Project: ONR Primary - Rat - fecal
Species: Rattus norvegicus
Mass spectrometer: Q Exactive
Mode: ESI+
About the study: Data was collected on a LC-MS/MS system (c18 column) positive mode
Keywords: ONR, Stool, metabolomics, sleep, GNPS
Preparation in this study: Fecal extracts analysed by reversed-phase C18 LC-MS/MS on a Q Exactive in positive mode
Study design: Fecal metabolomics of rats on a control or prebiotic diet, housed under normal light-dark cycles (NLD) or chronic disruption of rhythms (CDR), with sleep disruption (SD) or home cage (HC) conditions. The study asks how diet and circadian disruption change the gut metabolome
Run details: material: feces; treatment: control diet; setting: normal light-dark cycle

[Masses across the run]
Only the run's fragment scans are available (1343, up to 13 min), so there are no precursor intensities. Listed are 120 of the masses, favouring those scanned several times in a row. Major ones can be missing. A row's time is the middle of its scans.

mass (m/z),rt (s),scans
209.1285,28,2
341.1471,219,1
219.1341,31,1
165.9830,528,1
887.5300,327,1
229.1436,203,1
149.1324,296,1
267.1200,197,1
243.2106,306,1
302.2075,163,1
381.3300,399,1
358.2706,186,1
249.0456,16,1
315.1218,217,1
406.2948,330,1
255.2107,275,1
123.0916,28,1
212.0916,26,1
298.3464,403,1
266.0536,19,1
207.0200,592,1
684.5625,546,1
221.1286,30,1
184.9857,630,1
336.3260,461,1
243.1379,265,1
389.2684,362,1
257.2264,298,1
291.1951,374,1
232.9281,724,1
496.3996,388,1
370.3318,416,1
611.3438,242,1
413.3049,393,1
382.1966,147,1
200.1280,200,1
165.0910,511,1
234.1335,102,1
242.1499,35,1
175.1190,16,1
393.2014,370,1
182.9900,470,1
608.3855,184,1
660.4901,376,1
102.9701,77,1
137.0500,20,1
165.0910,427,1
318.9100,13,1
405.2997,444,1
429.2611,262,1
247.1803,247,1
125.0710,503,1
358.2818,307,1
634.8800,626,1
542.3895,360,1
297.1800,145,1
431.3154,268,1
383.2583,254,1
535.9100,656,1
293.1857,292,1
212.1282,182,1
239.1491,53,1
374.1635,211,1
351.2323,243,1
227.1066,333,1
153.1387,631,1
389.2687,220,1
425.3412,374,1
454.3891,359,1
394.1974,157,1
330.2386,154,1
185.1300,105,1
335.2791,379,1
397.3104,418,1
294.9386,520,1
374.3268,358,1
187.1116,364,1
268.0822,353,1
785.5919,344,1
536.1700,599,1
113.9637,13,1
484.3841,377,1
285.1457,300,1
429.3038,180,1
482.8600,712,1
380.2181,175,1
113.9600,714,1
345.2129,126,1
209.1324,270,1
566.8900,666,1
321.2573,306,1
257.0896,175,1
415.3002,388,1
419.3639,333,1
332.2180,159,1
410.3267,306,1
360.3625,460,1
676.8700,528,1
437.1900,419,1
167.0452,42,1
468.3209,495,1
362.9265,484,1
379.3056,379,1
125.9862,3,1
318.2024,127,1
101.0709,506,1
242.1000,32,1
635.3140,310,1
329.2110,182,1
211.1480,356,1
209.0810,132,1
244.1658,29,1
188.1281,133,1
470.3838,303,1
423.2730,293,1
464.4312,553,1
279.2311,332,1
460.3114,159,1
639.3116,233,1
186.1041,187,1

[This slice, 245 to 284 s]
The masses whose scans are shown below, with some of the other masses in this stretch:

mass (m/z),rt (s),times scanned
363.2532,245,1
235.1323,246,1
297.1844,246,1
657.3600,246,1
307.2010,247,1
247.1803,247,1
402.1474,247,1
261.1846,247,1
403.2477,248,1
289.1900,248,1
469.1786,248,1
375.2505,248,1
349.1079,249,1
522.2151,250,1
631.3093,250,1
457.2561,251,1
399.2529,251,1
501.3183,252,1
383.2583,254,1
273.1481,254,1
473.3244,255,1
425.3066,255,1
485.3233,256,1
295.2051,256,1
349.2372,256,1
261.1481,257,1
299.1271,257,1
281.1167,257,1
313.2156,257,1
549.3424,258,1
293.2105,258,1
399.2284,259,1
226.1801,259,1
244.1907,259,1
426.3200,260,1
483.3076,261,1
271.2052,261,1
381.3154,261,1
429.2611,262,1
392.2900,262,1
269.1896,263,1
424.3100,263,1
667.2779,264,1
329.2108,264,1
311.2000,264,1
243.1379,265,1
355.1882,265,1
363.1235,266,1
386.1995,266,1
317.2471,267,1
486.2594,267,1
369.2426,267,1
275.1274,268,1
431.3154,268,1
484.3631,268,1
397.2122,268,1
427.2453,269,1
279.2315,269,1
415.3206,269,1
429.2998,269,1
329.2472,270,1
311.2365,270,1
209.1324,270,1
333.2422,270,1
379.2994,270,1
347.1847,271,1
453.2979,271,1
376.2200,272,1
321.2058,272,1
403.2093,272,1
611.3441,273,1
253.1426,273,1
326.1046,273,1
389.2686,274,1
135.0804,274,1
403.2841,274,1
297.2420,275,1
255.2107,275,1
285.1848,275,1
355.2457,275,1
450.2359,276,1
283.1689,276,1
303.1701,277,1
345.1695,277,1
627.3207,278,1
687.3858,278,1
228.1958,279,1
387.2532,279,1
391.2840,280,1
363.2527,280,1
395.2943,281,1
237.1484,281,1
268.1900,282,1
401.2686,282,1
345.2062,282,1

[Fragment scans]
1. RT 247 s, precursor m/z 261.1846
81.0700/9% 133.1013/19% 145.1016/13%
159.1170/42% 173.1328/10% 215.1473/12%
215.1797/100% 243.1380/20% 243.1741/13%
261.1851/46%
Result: Likely formula C17H24O2 ([M+H]+, ion C17H25O2+). (p = 0.91).
Peak formulas, by exact mass: 81.0700 = C6H9+; 133.1013 = C10H13+; 145.1016 = C11H13+; 159.1170 = C12H15+; 173.1328 = C13H17+ loss of C4H8O2; 215.1797 = C16H23+ loss of CH2O2; 243.1741 = C17H23O+ loss of H2O; 261.1851 = C17H25O2+ precursor

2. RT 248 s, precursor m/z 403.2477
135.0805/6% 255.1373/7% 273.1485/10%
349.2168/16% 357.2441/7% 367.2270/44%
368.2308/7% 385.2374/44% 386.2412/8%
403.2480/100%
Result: Ion formula C24H35O5+; adduct and structure open. (p = 1.00).
Peak formulas, by exact mass: 135.0805 = C9H11O+; 255.1373 = C17H19O2+; 273.1485 = C17H21O3+; 349.2168 = C24H29O2+ loss of 3 H2O; 357.2441 = C23H33O3+ loss of CH2O2; 367.2270 = C24H31O3+ loss of 2 H2O; 385.2374 = C24H33O4+ loss of H2O; 403.2480 = C24H35O5+ precursor

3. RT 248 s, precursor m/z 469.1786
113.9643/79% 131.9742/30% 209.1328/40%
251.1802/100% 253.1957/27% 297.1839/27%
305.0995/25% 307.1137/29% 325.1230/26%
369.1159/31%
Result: Not annotated.

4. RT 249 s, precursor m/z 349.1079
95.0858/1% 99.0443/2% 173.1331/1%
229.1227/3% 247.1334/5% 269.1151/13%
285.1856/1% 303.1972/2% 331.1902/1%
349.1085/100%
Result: Likely formula C16H22O5S ([M+Na]+, ion C16H22NaO5S+). (p = 0.92).
Peak formulas, by exact mass: 95.0858 = C7H11+; 99.0443 = C5H7O2+; 173.1331 = C13H17+; 247.1334 = C15H19O3+; 269.1151 = C15H18NaO3+ loss of CH4O2S; 349.1085 = C16H22NaO5S+ precursor

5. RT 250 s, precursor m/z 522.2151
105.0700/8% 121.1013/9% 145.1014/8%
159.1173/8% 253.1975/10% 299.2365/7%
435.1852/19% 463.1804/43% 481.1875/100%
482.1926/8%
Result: By mass alone: 159.1173 C12H15+, 145.1014 C11H13+, 121.1013 C9H13+, 105.0700 C8H9+. Tentative formulas, best first: C26H36NO8S+, score 0.16.

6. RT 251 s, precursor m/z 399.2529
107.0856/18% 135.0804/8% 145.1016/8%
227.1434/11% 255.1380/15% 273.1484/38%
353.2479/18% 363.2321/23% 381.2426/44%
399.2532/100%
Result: Ion formula C25H35O4+; adduct and structure open. (p = 1.00).
Peak formulas, by exact mass: 107.0856 = C8H11+; 135.0804 = C9H11O+; 145.1016 = C11H13+; 227.1434 = C16H19O+; 255.1380 = C17H19O2+; 273.1484 = C17H21O3+; 353.2479 = C24H33O2+ loss of CH2O2; 363.2321 = C25H31O2+ loss of 2 H2O; 381.2426 = C25H33O3+ loss of H2O; 399.2532 = C25H35O4+ precursor

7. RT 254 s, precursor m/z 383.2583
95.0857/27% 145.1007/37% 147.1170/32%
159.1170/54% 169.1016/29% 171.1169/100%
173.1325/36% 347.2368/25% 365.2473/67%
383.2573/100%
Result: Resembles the [M+H-H2O]+ spectrum of 9-acetyl-17-hydroxy-10,14-dimethyl-20-oxahexacyclo[11.9.0.0<2,10>.0<4,9>.0<14, 19>.0<19,21>]docosane (CC(=O)C12CCCCC1CC1C3CC4OC45CC(O)CCC5(C)C3CCC12C, m/z 369.2788); the precursor differs by +O -H2. That gives C25H35O3+. The formula is firmer than the structure.
Peak formulas, by exact mass: 95.0857 = C7H11+; 145.1007 = C11H13+; 147.1170 = C11H15+; 159.1170 = C12H15+; 169.1016 = C13H13+; 171.1169 = C13H15+; 173.1325 = C13H17+; 347.2368 = C25H31O+ loss of 2 H2O; 365.2473 = C25H33O2+ loss of H2O; 383.2573 = C25H35O3+ precursor

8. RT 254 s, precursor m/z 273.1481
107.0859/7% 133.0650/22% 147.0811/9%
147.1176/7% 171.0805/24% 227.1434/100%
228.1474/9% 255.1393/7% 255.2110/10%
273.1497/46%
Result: Ion formula C17H21O3+; adduct and structure open. (p = 1.00).
Peak formulas, by exact mass: 107.0859 = C8H11+; 133.0650 = C9H9O+; 147.0811 = C10H11O+; 147.1176 = C11H15+; 171.0805 = C12H11O+; 227.1434 = C16H19O+ loss of CH2O2; 255.1393 = C17H19O2+ loss of H2O; 273.1497 = C17H21O3+ precursor

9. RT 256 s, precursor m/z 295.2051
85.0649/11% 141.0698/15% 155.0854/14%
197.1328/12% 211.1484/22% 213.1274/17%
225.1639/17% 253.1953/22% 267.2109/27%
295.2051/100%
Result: Ion formula C21H27O+; adduct and structure open. (p = 0.92).
Peak formulas, by exact mass: 85.0649 = C5H9O+; 141.0698 = C11H9+; 155.0854 = C12H11+; 197.1328 = C15H17+ loss of C6H10O; 211.1484 = C16H19+ loss of C5H8O; 213.1274 = C15H17O+ loss of C6H10; 225.1639 = C17H21+ loss of C4H6O; 253.1953 = C19H25+ loss of C2H2O; 267.2109 = C20H27+ loss of CO; 295.2051 = C21H27O+ precursor

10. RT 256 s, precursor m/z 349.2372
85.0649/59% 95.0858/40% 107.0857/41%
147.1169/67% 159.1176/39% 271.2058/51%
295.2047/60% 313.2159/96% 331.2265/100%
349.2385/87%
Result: Tentatively Alfadolone, CC12CC(=O)C3C(CCC4CC(O)CCC43C)C1CCC2C(=O)CO or a related isomer (C21H32O4, [M+H]+). (p = 0.66).
Structure candidates for C21H32O4 [M+H]+, most likely first: Alfadolone, CC12CC(=O)C3C(CCC4CC(O)CCC43C)C1CCC2C(=O)CO, p=0.45; CC(=O)C1(O)CCC2C3CCC4CC(O)CCC4(C)C3C(=O)CC21C, p=0.20; CC(=O)C1CCC2C3CCC4CC(O)C(O)CC4(C)C3C(=O)CC12C, p=0.07; other, p=0.28
Peak formulas, by exact mass: 85.0649 = C5H9O+; 95.0858 = C7H11+; 107.0857 = C8H11+; 147.1169 = C11H15+; 159.1176 = C12H15+; 271.2058 = C19H27O+ loss of C2H6O3; 295.2047 = C21H27O+ loss of 3 H2O; 313.2159 = C21H29O2+ loss of 2 H2O; 331.2265 = C21H31O3+ loss of H2O; 349.2385 = C21H33O4+ precursor

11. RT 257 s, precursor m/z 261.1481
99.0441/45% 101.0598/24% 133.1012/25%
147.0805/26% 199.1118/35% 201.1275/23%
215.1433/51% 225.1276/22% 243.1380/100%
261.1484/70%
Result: Likely formula C16H20O3 ([M+H]+, ion C16H21O3+). (p = 0.81).
Structure candidates, most likely first: CC(O)C=CC1C=CC(=O)C1=CCCCCCC(=O)O as [M+H-H2O]+, p=0.05; CC=CCC1C=CC(=O)C1=CCC1CCCC(=O)O1 as [M+H]+, p=0.05; other, p=0.90
Peak formulas, by exact mass: 99.0441 = C5H7O2+; 101.0598 = C5H9O2+; 133.1012 = C10H13+; 147.0805 = C10H11O+; 199.1118 = C14H15O+ loss of C2H6O2; 201.1275 = C14H17O+ loss of C2H4O2; 215.1433 = C15H19O+ loss of CH2O2; 225.1276 = C16H17O+ loss of 2 H2O; 243.1380 = C16H19O2+ loss of H2O; 261.1484 = C16H21O3+ precursor

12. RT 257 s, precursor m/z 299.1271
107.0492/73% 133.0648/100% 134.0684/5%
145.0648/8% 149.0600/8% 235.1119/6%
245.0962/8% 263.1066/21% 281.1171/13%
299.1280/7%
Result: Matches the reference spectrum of Enterolactone. Formula C18H18O4, ion [M+H]+, structure O=C1OCC(Cc2cccc(O)c2)C1Cc1cccc(O)c1.
Peak formulas, by exact mass: 107.0492 = C7H7O+; 133.0648 = C9H9O+; 145.0648 = C10H9O+; 149.0600 = C9H9O2+; 235.1119 = C17H15O+ loss of CH2O2 + H2O; 245.0962 = C18H13O+ loss of 3 H2O; 263.1066 = C18H15O2+ loss of 2 H2O; 281.1171 = C18H17O3+ loss of H2O; 299.1280 = C18H19O4+ precursor

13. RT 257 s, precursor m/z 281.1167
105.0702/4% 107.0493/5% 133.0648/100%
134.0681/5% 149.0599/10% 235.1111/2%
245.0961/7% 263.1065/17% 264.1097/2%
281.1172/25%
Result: Comes out with scan 12, and together they fit one molecule, C18H18O4, as [M+H]+ there and [M+H-H2O]+ here. The ion is then C18H17O3+.
Peak formulas, by exact mass: 107.0493 = C7H7O+; 133.0648 = C9H9O+; 149.0599 = C9H9O2+; 245.0961 = C18H13O+ loss of 2 H2O; 263.1065 = C18H15O2+ loss of H2O; 281.1172 = C18H17O3+ precursor

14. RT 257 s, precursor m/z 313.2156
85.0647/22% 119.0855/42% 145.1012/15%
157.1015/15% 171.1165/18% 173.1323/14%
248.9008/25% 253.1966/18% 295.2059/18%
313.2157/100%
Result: Comes out with scan 10, and together they fit one molecule, C21H32O4, as [M+H]+ there and [M+H-2H2O]+ here. The ion is then C21H29O2+.
Peak formulas, by exact mass: 85.0647 = C5H9O+; 119.0855 = C9H11+; 145.1012 = C11H13+; 157.1015 = C12H13+; 171.1165 = C13H15+; 173.1323 = C13H17+; 295.2059 = C21H27O+ loss of H2O; 313.2157 = C21H29O2+ precursor

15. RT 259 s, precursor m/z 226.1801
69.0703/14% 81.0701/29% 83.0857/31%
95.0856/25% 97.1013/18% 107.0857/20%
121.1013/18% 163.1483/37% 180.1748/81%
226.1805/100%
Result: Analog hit: FA 13:1;O2 | [M+H-H2O]+ | delta -0.9840 | +HN -O. Ion formula C13H24NO2+. Likely change: O replaced by NH (such as acid to amide). Treat the relationship as a lead only.
Peak formulas, by exact mass: 69.0703 = C5H9+; 81.0701 = C6H9+; 83.0857 = C6H11+; 95.0856 = C7H11+; 97.1013 = C7H13+; 107.0857 = C8H11+; 121.1013 = C9H13+; 163.1483 = C12H19+ loss of CH5NO2; 180.1748 = C12H22N+ loss of CH2O2; 226.1805 = C13H24NO2+ precursor

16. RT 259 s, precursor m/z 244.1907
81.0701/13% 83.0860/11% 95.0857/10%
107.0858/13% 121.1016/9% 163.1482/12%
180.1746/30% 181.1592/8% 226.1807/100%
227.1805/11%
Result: Likely formula C13H25NO3 ([M+H]+, ion C13H26NO3+). (p = 0.94).
Structure candidates for C13H25NO3 [M+H]+, most likely first: 13-amino-13-oxotridecanoic acid, NC(=O)CCCCCCCCCCCC(=O)O (in silico), p=0.21; other, p=0.79
Peak formulas, by exact mass: 81.0701 = C6H9+; 83.0860 = C6H11+; 95.0857 = C7H11+; 107.0858 = C8H11+; 121.1016 = C9H13+; 163.1482 = C12H19+; 180.1746 = C12H22N+ loss of CH2O2 + H2O; 181.1592 = C12H21O+ loss of CH5NO2; 226.1807 = C13H24NO2+ loss of H2O

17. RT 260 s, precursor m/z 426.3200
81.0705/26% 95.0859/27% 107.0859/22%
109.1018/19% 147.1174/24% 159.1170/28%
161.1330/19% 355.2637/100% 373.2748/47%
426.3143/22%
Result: Formula C24H40O5, ion [M+NH4]+. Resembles cholic acid (C(CC(=O)O)C(C)C1CCC2C3C(O)CC4CC(O)CCC4(C)C3CC(O)C12C) but not peak for peak; possibly an isomer.
Peak formulas, by exact mass: 81.0705 = C6H9+; 95.0859 = C7H11+; 107.0859 = C8H11+; 109.1018 = C8H13+; 147.1174 = C11H15+; 159.1170 = C12H15+; 161.1330 = C12H17+; 355.2637 = C24H35O2+; 373.2748 = C24H37O3+ loss of 2 H2O + NH3

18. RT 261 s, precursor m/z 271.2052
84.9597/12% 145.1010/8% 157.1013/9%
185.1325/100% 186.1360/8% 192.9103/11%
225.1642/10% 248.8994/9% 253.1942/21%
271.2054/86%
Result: Ion formula C19H27O+; adduct and structure open. (p = 1.00).
Peak formulas, by exact mass: 145.1010 = C11H13+; 157.1013 = C12H13+; 185.1325 = C14H17+ loss of C5H10O; 225.1642 = C17H21+ loss of C2H6O; 253.1942 = C19H25+ loss of H2O; 271.2054 = C19H27O+ precursor

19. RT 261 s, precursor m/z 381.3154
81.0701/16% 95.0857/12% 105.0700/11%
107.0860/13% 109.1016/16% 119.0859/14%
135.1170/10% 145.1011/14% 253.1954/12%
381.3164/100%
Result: Ion formula C27H41O+; adduct and structure open. (p = 0.95).
Peak formulas, by exact mass: 81.0701 = C6H9+; 95.0857 = C7H11+; 105.0700 = C8H9+; 107.0860 = C8H11+; 109.1016 = C8H13+; 119.0859 = C9H11+; 135.1170 = C10H15+; 145.1011 = C11H13+; 253.1954 = C19H25+; 381.3164 = C27H41O+ precursor

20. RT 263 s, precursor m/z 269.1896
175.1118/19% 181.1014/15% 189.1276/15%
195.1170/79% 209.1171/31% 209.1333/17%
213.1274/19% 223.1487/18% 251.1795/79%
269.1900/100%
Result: Ion formula C19H25O+; adduct and structure open. (p = 1.00).
Peak formulas, by exact mass: 175.1118 = C12H15O+ loss of C7H10; 181.1014 = C14H13+ loss of C5H12O; 189.1276 = C13H17O+ loss of C6H8; 195.1170 = C15H15+ loss of C4H10O; 209.1333 = C16H17+ loss of C3H8O; 213.1274 = C15H17O+ loss of C4H8; 223.1487 = C17H19+ loss of C2H6O; 251.1795 = C19H23+ loss of H2O; 269.1900 = C19H25O+ precursor

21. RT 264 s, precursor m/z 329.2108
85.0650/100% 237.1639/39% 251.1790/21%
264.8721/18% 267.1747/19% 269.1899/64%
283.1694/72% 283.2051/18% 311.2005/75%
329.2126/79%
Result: Ion formula C21H29O3+; adduct and structure open. (p = 0.99).
Peak formulas, by exact mass: 85.0650 = C5H9O+; 237.1639 = C18H21+ loss of C3H8O3; 251.1790 = C19H23+ loss of C2H6O3; 267.1747 = C19H23O+ loss of C2H6O2; 269.1899 = C19H25O+ loss of C2H4O2; 283.1694 = C19H23O2+ loss of C2H6O; 283.2051 = C20H27O+ loss of CH2O2; 311.2005 = C21H27O2+ loss of H2O; 329.2126 = C21H29O3+ precursor

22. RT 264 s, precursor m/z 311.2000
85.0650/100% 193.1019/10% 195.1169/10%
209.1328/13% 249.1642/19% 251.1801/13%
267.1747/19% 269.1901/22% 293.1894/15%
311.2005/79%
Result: Ion formula C21H27O2+; adduct and structure open. (p = 0.96).
Peak formulas, by exact mass: 85.0650 = C5H9O+; 193.1019 = C15H13+; 195.1169 = C15H15+; 209.1328 = C16H17+; 249.1642 = C19H21+ loss of C2H6O2; 251.1801 = C19H23+ loss of C2H4O2; 267.1747 = C19H23O+ loss of C2H4O; 269.1901 = C19H25O+ loss of C2H2O; 293.1894 = C21H25O+ loss of H2O; 311.2005 = C21H27O2+ precursor

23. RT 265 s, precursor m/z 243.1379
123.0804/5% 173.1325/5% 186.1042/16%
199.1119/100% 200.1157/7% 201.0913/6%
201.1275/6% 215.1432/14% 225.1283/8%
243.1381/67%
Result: Ion formula C16H19O2+; adduct and structure open. (p = 0.99).
Peak formulas, by exact mass: 123.0804 = C8H11O+; 173.1325 = C13H17+ loss of C3H2O2; 186.1042 = C13H14O+•; 199.1119 = C14H15O+ loss of C2H4O; 201.0913 = C13H13O2+ loss of C3H6; 201.1275 = C14H17O+ loss of C2H2O; 215.1432 = C15H19O+ loss of CO; 225.1283 = C16H17O+ loss of H2O; 243.1381 = C16H19O2+ precursor

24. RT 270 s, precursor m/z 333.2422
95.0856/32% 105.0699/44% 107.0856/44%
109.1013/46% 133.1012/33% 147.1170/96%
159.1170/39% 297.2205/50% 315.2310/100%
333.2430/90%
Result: Likely formula C21H32O3 ([M+H]+, ion C21H33O3+). (p = 0.83).
Structure candidates for C21H32O3 [M+H]+, most likely first: Alfaxalone, CC(=O)C1CCC2C3CCC4CC(O)CCC4(C)C3C(=O)CC12C, p=0.24; CC(=O)C1CCC2C3CCC4CCC(O)CC4(C)C3C(=O)CC12C, p=0.06; CC(=O)C1CCC2C3CCC4CCCC(O)C4(C)C3C(=O)CC12C, p=0.05; CC(=O)C1CCC2C3CCC4CC(O)C(=O)CC4(C)C3CCC12C, p=0.05; CC(=O)C1CCC2(C)C(CCC3C4CCC(=O)OC4(C)CCC32)C1 (in silico), p=0.03; other, p=0.57
Peak formulas, by exact mass: 95.0856 = C7H11+; 105.0699 = C8H9+; 107.0856 = C8H11+; 109.1013 = C8H13+; 133.1012 = C10H13+; 147.1170 = C11H15+; 159.1170 = C12H15+; 297.2205 = C21H29O+ loss of 2 H2O; 315.2310 = C21H31O2+ loss of H2O; 333.2430 = C21H33O3+ precursor

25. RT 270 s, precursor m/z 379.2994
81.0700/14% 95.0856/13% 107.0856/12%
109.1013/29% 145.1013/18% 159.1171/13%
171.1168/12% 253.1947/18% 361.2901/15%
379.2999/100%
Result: Ion formula C27H39O+; adduct and structure open. (p = 1.00).
Peak formulas, by exact mass: 81.0700 = C6H9+; 95.0856 = C7H11+; 107.0856 = C8H11+; 109.1013 = C8H13+; 145.1013 = C11H13+; 159.1171 = C12H15+; 171.1168 = C13H15+; 253.1947 = C19H25+; 361.2901 = C27H37+ loss of H2O; 379.2999 = C27H39O+ precursor

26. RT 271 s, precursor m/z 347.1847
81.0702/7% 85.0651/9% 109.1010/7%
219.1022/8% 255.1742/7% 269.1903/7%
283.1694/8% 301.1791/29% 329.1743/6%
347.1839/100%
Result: Likely formula C20H26O5 ([M+H]+, ion C20H27O5+). (p = 0.89).
Peak formulas, by exact mass: 81.0702 = C6H9+; 85.0651 = C5H9O+; 109.1010 = C8H13+; 219.1022 = C13H15O3+; 255.1742 = C18H23O+ loss of C2H4O4; 269.1903 = C19H25O+ loss of CH2O4; 283.1694 = C19H23O2+ loss of CH2O2 + H2O; 301.1791 = C19H25O3+ loss of CH2O2; 329.1743 = C20H25O4+ loss of H2O; 347.1839 = C20H27O5+ precursor

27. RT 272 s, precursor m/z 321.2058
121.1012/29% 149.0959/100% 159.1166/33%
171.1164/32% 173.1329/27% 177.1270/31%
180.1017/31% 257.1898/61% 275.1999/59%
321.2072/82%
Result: Likely formula C19H28O4 ([M+H]+, ion C19H29O4+). (p = 0.73).
Peak formulas, by exact mass: 121.1012 = C9H13+; 149.0959 = C10H13O+; 159.1166 = C12H15+; 171.1164 = C13H15+; 173.1329 = C13H17+; 177.1270 = C12H17O+; 257.1898 = C18H25O+ loss of CH2O2 + H2O; 275.1999 = C18H27O2+ loss of CH2O2; 321.2072 = C19H29O4+ precursor

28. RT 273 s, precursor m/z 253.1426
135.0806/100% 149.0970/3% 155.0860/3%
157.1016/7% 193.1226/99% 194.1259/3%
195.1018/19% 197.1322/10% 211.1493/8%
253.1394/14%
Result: Likely formula C14H20O4 ([M+H]+, ion C14H21O4+). (p = 0.92).
Peak formulas, by exact mass: 135.0806 = C9H11O+; 157.1016 = C12H13+; 193.1226 = C12H17O2+ loss of C2H4O2; 195.1018 = C11H15O3+ loss of C3H6O

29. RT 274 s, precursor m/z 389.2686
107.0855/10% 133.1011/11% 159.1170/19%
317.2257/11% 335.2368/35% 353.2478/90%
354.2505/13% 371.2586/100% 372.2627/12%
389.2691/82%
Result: Ion formula C24H37O4+; adduct and structure open. (p = 1.00).
Peak formulas, by exact mass: 107.0855 = C8H11+; 133.1011 = C10H13+; 159.1170 = C12H15+; 317.2257 = C24H29+; 335.2368 = C24H31O+ loss of 3 H2O; 353.2478 = C24H33O2+ loss of 2 H2O; 371.2586 = C24H35O3+ loss of H2O; 389.2691 = C24H37O4+ precursor

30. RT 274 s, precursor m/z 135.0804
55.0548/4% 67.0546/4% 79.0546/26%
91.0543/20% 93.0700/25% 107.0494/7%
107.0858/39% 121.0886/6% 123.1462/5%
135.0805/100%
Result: Ion formula C9H11O+; adduct and structure open. (p = 1.00).
Peak formulas, by exact mass: 55.0548 = C4H7+ loss of C5H4O; 67.0546 = C5H7+ loss of C4H4O; 79.0546 = C6H7+ loss of C3H4O; 91.0543 = C7H7+ loss of C2H4O; 93.0700 = C7H9+ loss of C2H2O; 107.0494 = C7H7O+ loss of C2H4; 107.0858 = C8H11+ loss of CO; 135.0805 = C9H11O+ precursor

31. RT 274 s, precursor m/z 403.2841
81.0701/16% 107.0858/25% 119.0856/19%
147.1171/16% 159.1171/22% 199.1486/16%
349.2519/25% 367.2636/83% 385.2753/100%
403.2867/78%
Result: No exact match. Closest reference: Alfaxalone, CC(=O)C1CCC2C3CCC4CC(O)CCC4(C)C3C(=O)CC12C ([M+H]+ 333.2424), shifted by +70.0419 (+C4H6O). So [M+H]+ of C25H38O4. The scaffold is a hypothesis.
Peak formulas, by exact mass: 81.0701 = C6H9+; 107.0858 = C8H11+; 119.0856 = C9H11+; 147.1171 = C11H15+; 159.1171 = C12H15+; 199.1486 = C15H19+; 349.2519 = C25H33O+ loss of 3 H2O; 367.2636 = C25H35O2+ loss of 2 H2O; 385.2753 = C25H37O3+ loss of H2O; 403.2867 = C25H39O4+ precursor

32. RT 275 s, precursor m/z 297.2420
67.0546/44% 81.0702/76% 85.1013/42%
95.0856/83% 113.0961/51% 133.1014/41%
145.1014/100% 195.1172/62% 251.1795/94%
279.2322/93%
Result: Ion formula C18H33O3+; adduct and structure open. (p = 0.92).
Peak formulas, by exact mass: 67.0546 = C5H7+; 81.0702 = C6H9+; 85.1013 = C6H13+; 95.0856 = C7H11+; 113.0961 = C7H13O+; 133.1014 = C10H13+; 145.1014 = C11H13+; 279.2322 = C18H31O2+ loss of H2O

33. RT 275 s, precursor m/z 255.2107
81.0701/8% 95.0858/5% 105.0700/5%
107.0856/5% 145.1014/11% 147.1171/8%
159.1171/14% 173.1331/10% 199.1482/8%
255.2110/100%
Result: Ion formula C19H27+; adduct and structure open. (p = 1.00).
Peak formulas, by exact mass: 81.0701 = C6H9+; 95.0858 = C7H11+; 105.0700 = C8H9+; 107.0856 = C8H11+; 145.1014 = C11H13+; 147.1171 = C11H15+; 159.1171 = C12H15+ loss of C7H12; 173.1331 = C13H17+ loss of C6H10; 199.1482 = C15H19+ loss of C4H8; 255.2110 = C19H27+ precursor

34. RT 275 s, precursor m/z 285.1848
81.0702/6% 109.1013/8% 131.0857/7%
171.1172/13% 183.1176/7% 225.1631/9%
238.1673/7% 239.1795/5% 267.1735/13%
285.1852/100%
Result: Ion formula C19H25O2+; adduct and structure open. (p = 1.00).
Peak formulas, by exact mass: 81.0702 = C6H9+; 109.1013 = C8H13+; 131.0857 = C10H11+; 171.1172 = C13H15+; 183.1176 = C14H15+; 225.1631 = C17H21+ loss of C2H4O2; 239.1795 = C18H23+ loss of CH2O2; 267.1735 = C19H23O+ loss of H2O; 285.1852 = C19H25O2+ precursor

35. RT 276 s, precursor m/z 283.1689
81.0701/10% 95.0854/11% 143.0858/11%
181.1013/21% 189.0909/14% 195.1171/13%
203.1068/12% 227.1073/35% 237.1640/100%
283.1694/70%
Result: Ion formula C19H23O2+; adduct and structure open. (p = 0.90).
Peak formulas, by exact mass: 81.0701 = C6H9+; 95.0854 = C7H11+; 143.0858 = C11H11+; 181.1013 = C14H13+; 189.0909 = C12H13O2+ loss of C7H10; 195.1171 = C15H15+ loss of C4H8O2; 203.1068 = C13H15O2+ loss of C6H8; 227.1073 = C15H15O2+ loss of C4H8; 237.1640 = C18H21+ loss of CH2O2; 283.1694 = C19H23O2+ precursor

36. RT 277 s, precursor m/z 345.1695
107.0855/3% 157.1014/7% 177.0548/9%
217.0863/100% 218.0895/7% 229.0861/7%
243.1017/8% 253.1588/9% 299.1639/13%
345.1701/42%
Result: Ion formula C20H25O5+; adduct and structure open. (p = 1.00).
Peak formulas, by exact mass: 157.1014 = C12H13+; 177.0548 = C10H9O3+; 217.0863 = C13H13O3+; 229.0861 = C14H13O3+; 243.1017 = C15H15O3+; 253.1588 = C18H21O+ loss of C2H4O4; 299.1639 = C19H23O3+ loss of CH2O2; 345.1701 = C20H25O5+ precursor

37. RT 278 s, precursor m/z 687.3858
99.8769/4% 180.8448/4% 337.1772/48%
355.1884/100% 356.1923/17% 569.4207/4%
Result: Ion formula C40H56NaO8+; adduct and structure open. (p = 0.96).
Peak formulas, by exact mass: 337.1772 = C20H26NaO3+; 355.1884 = C20H28NaO4+

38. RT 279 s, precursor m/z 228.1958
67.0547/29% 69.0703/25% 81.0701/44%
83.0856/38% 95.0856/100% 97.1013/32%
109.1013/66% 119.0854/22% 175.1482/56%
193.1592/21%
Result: Ion formula C13H26NO2+; adduct and structure open. (p = 1.00).
Peak formulas, by exact mass: 67.0547 = C5H7+; 69.0703 = C5H9+; 81.0701 = C6H9+; 83.0856 = C6H11+; 95.0856 = C7H11+; 97.1013 = C7H13+; 109.1013 = C8H13+; 119.0854 = C9H11+; 175.1482 = C13H19+ loss of 2 H2O + NH3; 193.1592 = C13H21O+ loss of H2O + NH3

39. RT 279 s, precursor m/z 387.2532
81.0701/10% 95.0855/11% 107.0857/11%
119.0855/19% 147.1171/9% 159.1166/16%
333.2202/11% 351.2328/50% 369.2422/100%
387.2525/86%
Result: Level 3: related to the [M+H]+ ion of Carda-5,20(22)-dienolide, 3,14-dihydroxy-, (3beta,9xi)-, CC12CCC(O)CC1=CCC1C2CCC2(C)C(C3=CC(=O)OC3)CCC12O, with +CH2 (+14.0157 Da). That gives C24H34O4 ([M+H]+). The scaffold is a hypothesis.
Peak formulas, by exact mass: 81.0701 = C6H9+; 95.0855 = C7H11+; 107.0857 = C8H11+; 119.0855 = C9H11+; 147.1171 = C11H15+; 159.1166 = C12H15+; 333.2202 = C24H29O+ loss of 3 H2O; 351.2328 = C24H31O2+ loss of 2 H2O; 369.2422 = C24H33O3+ loss of H2O; 387.2525 = C24H35O4+ precursor

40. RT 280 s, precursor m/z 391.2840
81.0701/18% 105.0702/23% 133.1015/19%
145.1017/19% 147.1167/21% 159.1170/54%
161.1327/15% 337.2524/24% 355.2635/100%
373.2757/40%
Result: Likely formula C24H38O4 ([M+H]+, ion C24H39O4+). (p = 0.81). Class: Steroids and steroid derivatives.
Structure candidates for C24H38O4 [M+H]+, most likely first: CC(CCC(=O)O)C1CCC2C3CC(=O)C4CC(O)CCC4(C)C3CCC12C, p=0.09; 3beta,7beta-Dihydroxychol-5-en-24-oic Acid, CC(CCC(=O)O)C1CCC2C3C(O)C=C4CC(O)CCC4(C)C3CCC12C, p=0.05; other, p=0.86
Peak formulas, by exact mass: 81.0701 = C6H9+; 105.0702 = C8H9+; 133.1015 = C10H13+; 145.1017 = C11H13+; 147.1167 = C11H15+; 159.1170 = C12H15+; 161.1327 = C12H17+; 337.2524 = C24H33O+ loss of 3 H2O; 355.2635 = C24H35O2+ loss of 2 H2O; 373.2757 = C24H37O3+ loss of H2O

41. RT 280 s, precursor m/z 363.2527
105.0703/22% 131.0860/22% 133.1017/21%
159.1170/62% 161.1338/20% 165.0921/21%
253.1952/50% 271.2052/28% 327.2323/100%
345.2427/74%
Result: Likely formula C22H34O4 ([M+H]+, ion C22H35O4+). (p = 0.83).
Structure candidates, most likely first: Dinorhyocholic acid, CC(C(=O)O)C1CCC2C3C(O)C(O)C4CC(O)CCC4(C)C3CCC12C as [M+H-H2O]+, p=0.12; CC1C(=O)OC2CC3C4CCC5CC(O)C(O)CC5(C)C4CCC3(C)C21 as [M+H]+, p=0.09; CC(C(=O)O)C1CCC2C3CCC4CC(O)CCC4(C)C3C(=O)CC12C as [M+H]+, p=0.08; Dinoravicholic acid, CC(C(=O)O)C1C(O)CC2C3C(O)CC4CC(O)CCC4(C)C3CCC21C as [M+H-H2O]+, p=0.07; other, p=0.64
Peak formulas, by exact mass: 105.0703 = C8H9+; 131.0860 = C10H11+; 133.1017 = C10H13+; 159.1170 = C12H15+; 165.0921 = C10H13O2+; 253.1952 = C19H25+; 271.2052 = C19H27O+ loss of C3H8O3; 327.2323 = C22H31O2+ loss of 2 H2O; 345.2427 = C22H33O3+ loss of H2O

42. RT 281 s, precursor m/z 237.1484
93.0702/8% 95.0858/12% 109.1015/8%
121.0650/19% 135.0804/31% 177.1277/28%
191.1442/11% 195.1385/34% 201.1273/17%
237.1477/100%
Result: Likely formula C14H20O3 ([M+H]+, ion C14H21O3+). (p = 0.71).
Structure candidates for C14H20O3 [M+H]+, most likely first: 3,4-diacetyl-2-pentylcyclopent-2-en-1-one, CCCCCC1=C(C(C)=O)C(C(C)=O)CC1=O, p=0.06; Cc1c2oc(c1C)CCC(=O)OCCCCC2, p=0.05; foedanolide, CCCCC1C(=O)C(C)=C(C)C12CCC(=O)O2, p=0.03; CCCCCc1oc(C=CC(=O)O)c(C)c1C (in silico), p=0.03; other, p=0.83
Peak formulas, by exact mass: 93.0702 = C7H9+; 95.0858 = C7H11+; 109.1015 = C8H13+; 121.0650 = C8H9O+; 135.0804 = C9H11O+; 177.1277 = C12H17O+ loss of C2H4O2; 191.1442 = C13H19O+ loss of CH2O2; 195.1385 = C12H19O2+ loss of C2H2O; 201.1273 = C14H17O+ loss of 2 H2O; 237.1477 = C14H21O3+ precursor

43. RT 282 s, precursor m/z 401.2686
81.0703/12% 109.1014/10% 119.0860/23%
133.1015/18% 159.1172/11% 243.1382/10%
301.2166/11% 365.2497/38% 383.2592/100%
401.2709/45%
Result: Ion formula C25H37O4+; adduct and structure open. (p = 0.99).
Peak formulas, by exact mass: 81.0703 = C6H9+; 109.1014 = C8H13+; 119.0860 = C9H11+; 133.1015 = C10H13+; 159.1172 = C12H15+; 243.1382 = C16H19O2+; 301.2166 = C20H29O2+; 383.2592 = C25H35O3+ loss of H2O; 401.2709 = C25H37O4+ precursor

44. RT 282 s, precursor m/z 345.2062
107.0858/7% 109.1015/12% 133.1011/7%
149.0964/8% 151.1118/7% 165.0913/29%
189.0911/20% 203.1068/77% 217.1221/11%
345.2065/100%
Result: Likely formula C21H28O4 ([M+H]+, ion C21H29O4+). (p = 0.81).
Structure candidates for C21H28O4 [M+H]+, most likely first: CC(=CCCC1(C)C=Cc2c(C)c(O)c(C)c(C)c2O1)CCC(=O)O (in silico), p=0.15; other, p=0.85
Peak formulas, by exact mass: 107.0858 = C8H11+; 109.1015 = C8H13+; 133.1011 = C10H13+; 149.0964 = C10H13O+; 151.1118 = C10H15O+; 165.0913 = C10H13O2+; 189.0911 = C12H13O2+; 203.1068 = C13H15O2+; 217.1221 = C14H17O2+; 345.2065 = C21H29O4+ precursor

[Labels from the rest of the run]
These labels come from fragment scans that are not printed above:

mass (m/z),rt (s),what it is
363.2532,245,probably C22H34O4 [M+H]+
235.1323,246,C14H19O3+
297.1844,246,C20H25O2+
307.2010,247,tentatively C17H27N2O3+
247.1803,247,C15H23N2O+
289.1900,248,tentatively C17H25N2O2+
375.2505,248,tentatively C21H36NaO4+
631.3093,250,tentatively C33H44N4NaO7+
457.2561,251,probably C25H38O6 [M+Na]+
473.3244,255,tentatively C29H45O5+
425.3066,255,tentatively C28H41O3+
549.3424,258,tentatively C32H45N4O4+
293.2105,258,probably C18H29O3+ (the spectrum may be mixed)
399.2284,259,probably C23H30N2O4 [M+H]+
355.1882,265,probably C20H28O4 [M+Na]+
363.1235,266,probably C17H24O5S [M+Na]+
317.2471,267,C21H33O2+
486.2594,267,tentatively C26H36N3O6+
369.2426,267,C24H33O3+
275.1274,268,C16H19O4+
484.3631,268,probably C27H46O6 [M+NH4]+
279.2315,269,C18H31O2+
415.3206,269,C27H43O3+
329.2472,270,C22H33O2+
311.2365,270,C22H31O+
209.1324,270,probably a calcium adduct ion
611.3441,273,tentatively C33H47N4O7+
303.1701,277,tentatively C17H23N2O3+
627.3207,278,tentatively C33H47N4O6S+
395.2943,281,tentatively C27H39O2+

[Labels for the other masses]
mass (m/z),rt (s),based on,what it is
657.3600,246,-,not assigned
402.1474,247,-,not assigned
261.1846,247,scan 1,probably C17H24O2 [M+H]+
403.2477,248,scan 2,C24H35O5+
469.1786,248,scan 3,not assigned
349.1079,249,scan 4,probably C16H22O5S [M+Na]+
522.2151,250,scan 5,not assigned
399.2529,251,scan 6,C25H35O4+
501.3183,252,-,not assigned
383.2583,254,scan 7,C25H35O3+
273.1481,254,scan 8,C17H21O3+
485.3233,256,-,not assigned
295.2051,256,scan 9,C21H27O+
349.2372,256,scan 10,"tentatively Alfadolone or an isomer, C21H32O4 [M+H]+"
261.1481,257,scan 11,probably C16H20O3 [M+H]+
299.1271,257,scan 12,"putatively Enterolactone, C18H18O4 [M+H]+"
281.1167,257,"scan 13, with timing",probably [M+H-H2O]+ of the molecule that gives 299.1271 (putatively Enterolactone)
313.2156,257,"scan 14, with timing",probably [M+H-2H2O]+ of the molecule that gives 349.2372 (tentatively Alfadolone or an isomer)
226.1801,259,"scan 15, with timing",probably [M+H-H2O]+ of the molecule that gives 244.1907 (C13H25NO3)
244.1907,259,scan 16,probably C13H25NO3 [M+H]+
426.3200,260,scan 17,"tentatively cholic acid or an isomer, C24H40O5 [M+NH4]+"
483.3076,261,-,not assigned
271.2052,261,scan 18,C19H27O+
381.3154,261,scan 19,C27H41O+
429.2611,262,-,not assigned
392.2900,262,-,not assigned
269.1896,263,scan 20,C19H25O+
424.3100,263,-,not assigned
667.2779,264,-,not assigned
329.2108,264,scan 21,C21H29O3+
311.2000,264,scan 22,C21H27O2+
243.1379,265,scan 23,C16H19O2+
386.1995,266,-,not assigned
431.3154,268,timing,probably [M+H-2H2O]+ of the molecule that gives 484.3631 (C27H46O6)
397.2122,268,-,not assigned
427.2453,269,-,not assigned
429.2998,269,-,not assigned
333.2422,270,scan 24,probably C21H32O3 [M+H]+
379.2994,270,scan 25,C27H39O+
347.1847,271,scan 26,probably C20H26O5 [M+H]+
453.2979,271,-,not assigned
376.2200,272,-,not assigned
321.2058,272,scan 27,probably C19H28O4 [M+H]+
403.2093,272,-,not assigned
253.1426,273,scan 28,probably C14H20O4 [M+H]+
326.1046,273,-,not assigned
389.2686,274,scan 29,C24H37O4+
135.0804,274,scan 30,C9H11O+
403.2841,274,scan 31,probably C25H38O4 [M+H]+
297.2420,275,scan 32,C18H33O3+
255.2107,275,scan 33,C19H27+
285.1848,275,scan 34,C19H25O2+
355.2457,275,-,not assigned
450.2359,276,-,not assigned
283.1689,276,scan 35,C19H23O2+
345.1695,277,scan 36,C20H25O5+
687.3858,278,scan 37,C40H56NaO8+
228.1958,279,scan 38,C13H26NO2+
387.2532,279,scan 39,probably C24H34O4 [M+H]+
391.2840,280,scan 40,probably C24H38O4 [M+H]+
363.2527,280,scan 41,probably C22H34O4 [M+H]+
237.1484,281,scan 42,probably C14H20O3 [M+H]+
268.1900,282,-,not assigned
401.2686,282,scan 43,C25H37O4+
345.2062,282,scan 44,probably C21H28O4 [M+H]+

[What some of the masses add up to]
- At 256 s, 2 masses probably come from one molecule, tentatively Alfadolone or an isomer (C21H32O4): 349.2372 [M+H]+ and 313.2156 [M+H-2H2O]+.
- At 257 s, 2 masses probably come from one molecule, putatively Enterolactone (C18H18O4): 299.1271 [M+H]+ and 281.1167 [M+H-H2O]+.
- At 259 s, 2 masses probably come from one molecule, C13H25NO3: 244.1907 [M+H]+ and 226.1801 [M+H-H2O]+.
- At 268 s, 2 masses probably come from one molecule, C27H46O6: 484.3631 [M+NH4]+ and 431.3154 [M+H-2H2O]+.